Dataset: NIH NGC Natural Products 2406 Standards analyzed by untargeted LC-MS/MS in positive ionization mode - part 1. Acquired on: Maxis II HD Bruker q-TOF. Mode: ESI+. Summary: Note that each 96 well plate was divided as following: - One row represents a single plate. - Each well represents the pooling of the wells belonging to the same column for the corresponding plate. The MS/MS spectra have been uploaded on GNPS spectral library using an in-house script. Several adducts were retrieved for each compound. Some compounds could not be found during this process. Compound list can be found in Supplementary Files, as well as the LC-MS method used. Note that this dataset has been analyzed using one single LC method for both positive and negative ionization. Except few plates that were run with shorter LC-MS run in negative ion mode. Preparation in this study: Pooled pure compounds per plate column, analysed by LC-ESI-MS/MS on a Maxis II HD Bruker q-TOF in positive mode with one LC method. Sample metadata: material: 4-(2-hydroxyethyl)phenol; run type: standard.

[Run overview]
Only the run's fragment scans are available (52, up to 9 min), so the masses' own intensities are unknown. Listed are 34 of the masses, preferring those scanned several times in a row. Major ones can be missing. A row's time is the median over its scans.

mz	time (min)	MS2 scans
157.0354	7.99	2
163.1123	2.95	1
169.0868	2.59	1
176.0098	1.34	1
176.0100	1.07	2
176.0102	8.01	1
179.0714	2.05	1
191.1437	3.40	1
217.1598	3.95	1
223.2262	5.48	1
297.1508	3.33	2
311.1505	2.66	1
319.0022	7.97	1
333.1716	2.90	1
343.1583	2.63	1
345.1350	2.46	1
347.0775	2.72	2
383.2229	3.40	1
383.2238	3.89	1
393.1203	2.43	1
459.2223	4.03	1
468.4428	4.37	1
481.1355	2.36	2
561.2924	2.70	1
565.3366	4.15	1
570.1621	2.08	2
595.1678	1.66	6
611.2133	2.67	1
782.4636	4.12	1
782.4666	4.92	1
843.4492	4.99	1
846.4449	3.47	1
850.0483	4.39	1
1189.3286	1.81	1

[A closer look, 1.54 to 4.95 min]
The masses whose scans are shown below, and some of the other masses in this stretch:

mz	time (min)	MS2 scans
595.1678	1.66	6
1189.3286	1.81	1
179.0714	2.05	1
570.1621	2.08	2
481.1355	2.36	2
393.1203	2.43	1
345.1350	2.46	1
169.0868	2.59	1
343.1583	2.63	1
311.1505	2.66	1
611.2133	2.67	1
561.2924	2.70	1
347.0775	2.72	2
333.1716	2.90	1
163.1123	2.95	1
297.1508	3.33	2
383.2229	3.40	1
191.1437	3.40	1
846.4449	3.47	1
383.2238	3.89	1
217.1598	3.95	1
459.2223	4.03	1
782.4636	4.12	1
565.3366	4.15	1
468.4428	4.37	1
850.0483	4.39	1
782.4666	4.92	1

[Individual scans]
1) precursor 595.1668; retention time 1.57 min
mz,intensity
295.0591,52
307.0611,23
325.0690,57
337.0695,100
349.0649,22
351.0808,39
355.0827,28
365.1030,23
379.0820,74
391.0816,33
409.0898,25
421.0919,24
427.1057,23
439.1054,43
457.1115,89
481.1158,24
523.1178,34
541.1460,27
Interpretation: The ion is C27H31O15+.
Assigned peaks: 295.0591 C17H11O5+; 307.0611 C18H11O5+; 325.0690 C18H13O6+; 337.0695 C19H13O6+; 349.0649 C9H17O14+; 351.0808 C9H19O14+; 355.0827 C19H15O7+; 365.1030 C21H17O6+; 439.1054 C16H23O14+; 457.1115 C23H21O10+; 523.1178 C27H23O11+

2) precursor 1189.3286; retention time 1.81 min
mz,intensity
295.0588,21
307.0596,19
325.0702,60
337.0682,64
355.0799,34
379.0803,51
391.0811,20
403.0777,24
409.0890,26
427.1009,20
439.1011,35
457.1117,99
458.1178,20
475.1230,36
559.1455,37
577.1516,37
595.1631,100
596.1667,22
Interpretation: The ion is C54H61O30+.
Assigned peaks: 295.0588 C17H11O5+; 307.0596 C18H11O5+; 325.0702 C18H13O6+; 355.0799 C19H15O7+; 379.0803 C21H15O7+; 391.0811 C22H15O7+

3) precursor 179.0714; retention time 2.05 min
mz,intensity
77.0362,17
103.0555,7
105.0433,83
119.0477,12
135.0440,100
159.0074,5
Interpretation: Ion formula probably C10H11O3+.
Assigned peaks: 103.0555 C8H7+ loss of C2H4O3; 119.0477 C8H7O+ loss of C2H4O2; 135.0440 C8H7O2+ loss of C2H4O

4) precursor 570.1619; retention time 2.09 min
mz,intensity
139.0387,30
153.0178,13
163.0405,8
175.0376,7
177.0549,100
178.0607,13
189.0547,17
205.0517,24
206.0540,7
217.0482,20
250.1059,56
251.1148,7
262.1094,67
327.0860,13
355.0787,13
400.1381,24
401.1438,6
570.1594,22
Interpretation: [M+H]+ of C28H27NO12; probably Purines V-VIII gallate, CCN1C(=O)CCC1c1c(O)cc(O)c2c1OC(c1cc(O)c(O)c(O)c1)C(OC(=O)c1cc(O)c(O)c(O)c1)C2 or a near isomer.
Assigned peaks: 139.0387 C7H7O3+; 153.0178 C7H5O4+; 163.0405 C9H7O3+; 175.0376 C10H7O3+; 177.0549 C10H9O3+; 189.0547 C11H9O3+; 217.0482 C12H9O4+; 250.1059 C13H16NO4+; 262.1094 C14H16NO4+; 327.0860 C18H15O6+; 355.0787 C19H15O7+; 400.1381 C21H22NO7+; 570.1594 C28H28NO12+ (precursor)
Chance of each structure for C28H27NO12 [M+H]+: Purines V-VIII gallate, CCN1C(=O)CCC1c1c(O)cc(O)c2c1OC(c1cc(O)c(O)c(O)c1)C(OC(=O)c1cc(O)c(O)c(O)c1)C2: 0.36; other: 0.64

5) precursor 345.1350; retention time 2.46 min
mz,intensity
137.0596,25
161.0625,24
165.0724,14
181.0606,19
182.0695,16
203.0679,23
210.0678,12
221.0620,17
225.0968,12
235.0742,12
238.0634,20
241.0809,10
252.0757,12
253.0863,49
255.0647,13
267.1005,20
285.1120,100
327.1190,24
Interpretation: Likely formula C19H20O6 ([M+H]+, ion C19H21O6+).
Assigned peaks: 137.0596 C8H9O2+; 235.0742 C16H11O2+; 253.0863 C16H13O3+ loss of C3H8O3; 255.0647 C15H11O4+ loss of C4H10O2; 267.1005 C17H15O3+ loss of C2H6O3; 285.1120 C17H17O4+ loss of C2H4O2; 327.1190 C19H19O5+ loss of H2O

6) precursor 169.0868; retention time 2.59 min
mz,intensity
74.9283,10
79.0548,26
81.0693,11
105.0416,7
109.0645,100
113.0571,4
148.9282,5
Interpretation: The ion is C9H13O3+.
Assigned peaks: 79.0548 C6H7+ loss of C3H6O3; 81.0693 C6H9+ loss of C3H4O3; 109.0645 C7H9O+ loss of C2H4O2

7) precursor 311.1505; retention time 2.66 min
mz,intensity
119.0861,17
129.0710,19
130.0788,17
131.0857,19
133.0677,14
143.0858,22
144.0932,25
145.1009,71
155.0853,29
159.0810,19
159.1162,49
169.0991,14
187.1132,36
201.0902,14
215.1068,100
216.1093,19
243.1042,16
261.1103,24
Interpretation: Likely formula C16H22O6 ([M+H]+, ion C16H23O6+).
Assigned peaks: 119.0861 C9H11+; 129.0710 C10H9+; 131.0857 C10H11+; 143.0858 C11H11+; 145.1009 C11H13+; 155.0853 C12H11+; 159.0810 C11H11O+; 159.1162 C12H15+; 187.1132 C13H15O+; 201.0902 C13H13O2+; 215.1068 C14H15O2+; 243.1042 C15H15O3+; 261.1103 C15H17O4+

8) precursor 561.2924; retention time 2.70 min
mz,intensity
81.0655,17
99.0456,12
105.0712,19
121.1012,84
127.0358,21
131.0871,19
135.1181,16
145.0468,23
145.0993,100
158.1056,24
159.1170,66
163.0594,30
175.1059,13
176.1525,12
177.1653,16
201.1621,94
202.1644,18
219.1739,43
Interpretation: Ion formula probably C27H45O12+.
Assigned peaks: 99.0456 C5H7O2+; 105.0712 C8H9+; 121.1012 C9H13+; 131.0871 C10H11+; 135.1181 C10H15+; 145.0993 C11H13+; 159.1170 C12H15+; 163.0594 C6H11O5+; 177.1653 C13H21+; 201.1621 C15H21+; 219.1739 C15H23O+

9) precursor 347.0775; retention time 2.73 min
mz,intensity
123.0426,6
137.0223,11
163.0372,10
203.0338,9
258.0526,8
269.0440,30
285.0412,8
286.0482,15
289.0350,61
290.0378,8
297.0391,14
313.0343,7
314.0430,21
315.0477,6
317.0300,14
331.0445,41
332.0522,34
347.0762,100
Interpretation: Axillarin, COc1c(O)cc2oc(-c3ccc(O)c(O)c3)c(OC)c(=O)c2c1O or a close isomer (C17H14O8, [M+H]+).
Assigned peaks: 123.0426 C7H7O2+; 137.0223 C7H5O3+; 163.0372 C9H7O3+; 203.0338 C11H7O4+; 269.0440 C15H9O5+ loss of C2H6O3; 285.0412 C15H9O6+ loss of C2H6O2; 289.0350 C14H9O7+ loss of C3H6O; 297.0391 C16H9O6+; 313.0343 C16H9O7+; 317.0300 C15H9O8+ loss of C2H6; 331.0445 C16H11O8+ loss of CH4; 347.0762 C17H15O8+ (precursor)
Chance of each structure for C17H14O8 [M+H]+: Axillarin, COc1c(O)cc2oc(-c3ccc(O)c(O)c3)c(OC)c(=O)c2c1O: 0.27; other: 0.73

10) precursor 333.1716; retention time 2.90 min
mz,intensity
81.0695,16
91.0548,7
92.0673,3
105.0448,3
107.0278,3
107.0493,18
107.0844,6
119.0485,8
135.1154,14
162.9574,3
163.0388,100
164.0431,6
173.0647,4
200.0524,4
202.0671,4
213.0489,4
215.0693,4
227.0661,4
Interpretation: Likely formula C19H24O5 ([M+H]+, ion C19H25O5+).
Assigned peaks: 81.0695 C6H9+; 91.0548 C7H7+; 107.0493 C7H7O+; 107.0844 C8H11+; 119.0485 C8H7O+; 135.1154 C10H15+; 163.0388 C9H7O3+; 215.0693 C13H11O3+
Chance of each structure for C19H24O5 [M+H]+: Marmin, CC(=CCOc1ccc2ccc(=O)oc2c1)CCC(O)C(C)(C)O: 0.40; other: 0.60

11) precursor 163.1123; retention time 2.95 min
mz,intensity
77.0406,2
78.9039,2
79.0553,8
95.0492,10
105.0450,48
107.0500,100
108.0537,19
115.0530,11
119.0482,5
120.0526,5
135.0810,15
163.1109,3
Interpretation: The ion is C11H15O+.
Assigned peaks: 79.0553 C6H7+ loss of C5H8O; 95.0492 C6H7O+ loss of C5H8; 107.0500 C7H7O+ loss of C4H8; 115.0530 C9H7+; 119.0482 C8H7O+ loss of C3H8; 135.0810 C9H11O+ loss of C2H4; 163.1109 C11H15O+ (precursor)

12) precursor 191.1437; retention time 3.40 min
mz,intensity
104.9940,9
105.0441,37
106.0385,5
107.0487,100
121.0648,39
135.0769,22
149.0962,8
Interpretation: The ion is C13H19O+.
Assigned peaks: 107.0487 C7H7O+ loss of C6H12; 121.0648 C8H9O+ loss of C5H10; 149.0962 C10H13O+ loss of C3H6

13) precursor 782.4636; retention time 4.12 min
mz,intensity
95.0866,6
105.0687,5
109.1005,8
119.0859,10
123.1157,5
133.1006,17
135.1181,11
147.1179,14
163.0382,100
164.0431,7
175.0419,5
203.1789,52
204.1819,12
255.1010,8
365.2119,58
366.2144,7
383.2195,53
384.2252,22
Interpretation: The ion is C48H64NO8+.
Assigned peaks: 95.0866 C7H11+; 105.0687 C8H9+; 109.1005 C8H13+; 119.0859 C9H11+; 123.1157 C9H15+; 133.1006 C10H13+; 135.1181 C10H15+; 147.1179 C11H15+; 163.0382 C9H7O3+; 203.1789 C15H23+; 255.1010 C16H15O3+; 365.2119 C24H29O3+; 383.2195 C24H31O4+

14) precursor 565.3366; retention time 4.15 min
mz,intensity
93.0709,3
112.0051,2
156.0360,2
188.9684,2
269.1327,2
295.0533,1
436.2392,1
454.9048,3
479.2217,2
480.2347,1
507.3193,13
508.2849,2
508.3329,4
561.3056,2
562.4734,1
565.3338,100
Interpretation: The ion is C29H50NaO9+. This ion alone may not settle the call.

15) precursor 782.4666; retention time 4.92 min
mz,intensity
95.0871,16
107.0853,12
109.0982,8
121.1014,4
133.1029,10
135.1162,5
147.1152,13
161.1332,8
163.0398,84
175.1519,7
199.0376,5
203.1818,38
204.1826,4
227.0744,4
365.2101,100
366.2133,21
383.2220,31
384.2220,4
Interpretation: The ion is C48H64NO8+.
Assigned peaks: 95.0871 C7H11+; 107.0853 C8H11+; 121.1014 C9H13+; 133.1029 C10H13+; 135.1162 C10H15+; 147.1152 C11H15+; 161.1332 C12H17+; 163.0398 C9H7O3+; 199.0376 C12H7O3+; 203.1818 C15H23+; 227.0744 C7H15O8+; 365.2101 C24H29O3+; 383.2220 C24H31O4+

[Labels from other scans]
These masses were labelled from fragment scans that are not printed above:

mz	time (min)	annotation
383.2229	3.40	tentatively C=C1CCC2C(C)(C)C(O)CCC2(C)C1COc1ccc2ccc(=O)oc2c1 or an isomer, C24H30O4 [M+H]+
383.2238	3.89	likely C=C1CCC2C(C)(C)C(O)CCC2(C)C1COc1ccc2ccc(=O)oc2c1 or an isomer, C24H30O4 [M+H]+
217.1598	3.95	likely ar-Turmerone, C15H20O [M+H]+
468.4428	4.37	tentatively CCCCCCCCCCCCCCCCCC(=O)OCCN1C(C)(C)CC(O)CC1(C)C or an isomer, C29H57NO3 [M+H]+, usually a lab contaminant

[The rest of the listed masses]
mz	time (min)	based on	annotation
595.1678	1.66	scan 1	C27H31O15+
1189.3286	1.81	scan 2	C54H61O30+
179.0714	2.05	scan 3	tentatively C10H11O3+
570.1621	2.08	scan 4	likely Purines V-VIII gallate or an isomer, C28H27NO12 [M+H]+
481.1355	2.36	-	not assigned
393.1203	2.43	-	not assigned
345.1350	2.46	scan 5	probably C19H20O6 [M+H]+
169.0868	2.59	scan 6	C9H13O3+
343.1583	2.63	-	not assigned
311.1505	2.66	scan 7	probably C16H22O6 [M+H]+
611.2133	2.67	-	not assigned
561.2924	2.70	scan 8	tentatively C27H45O12+
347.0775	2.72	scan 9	Axillarin or an isomer, C17H14O8 [M+H]+
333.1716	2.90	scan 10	probably C19H24O5 [M+H]+
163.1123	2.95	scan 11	C11H15O+
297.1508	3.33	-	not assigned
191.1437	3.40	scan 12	C13H19O+
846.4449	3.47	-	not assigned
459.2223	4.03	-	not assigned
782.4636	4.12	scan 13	C48H64NO8+
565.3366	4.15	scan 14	probably C29H50NaO9+
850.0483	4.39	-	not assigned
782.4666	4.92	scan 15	C48H64NO8+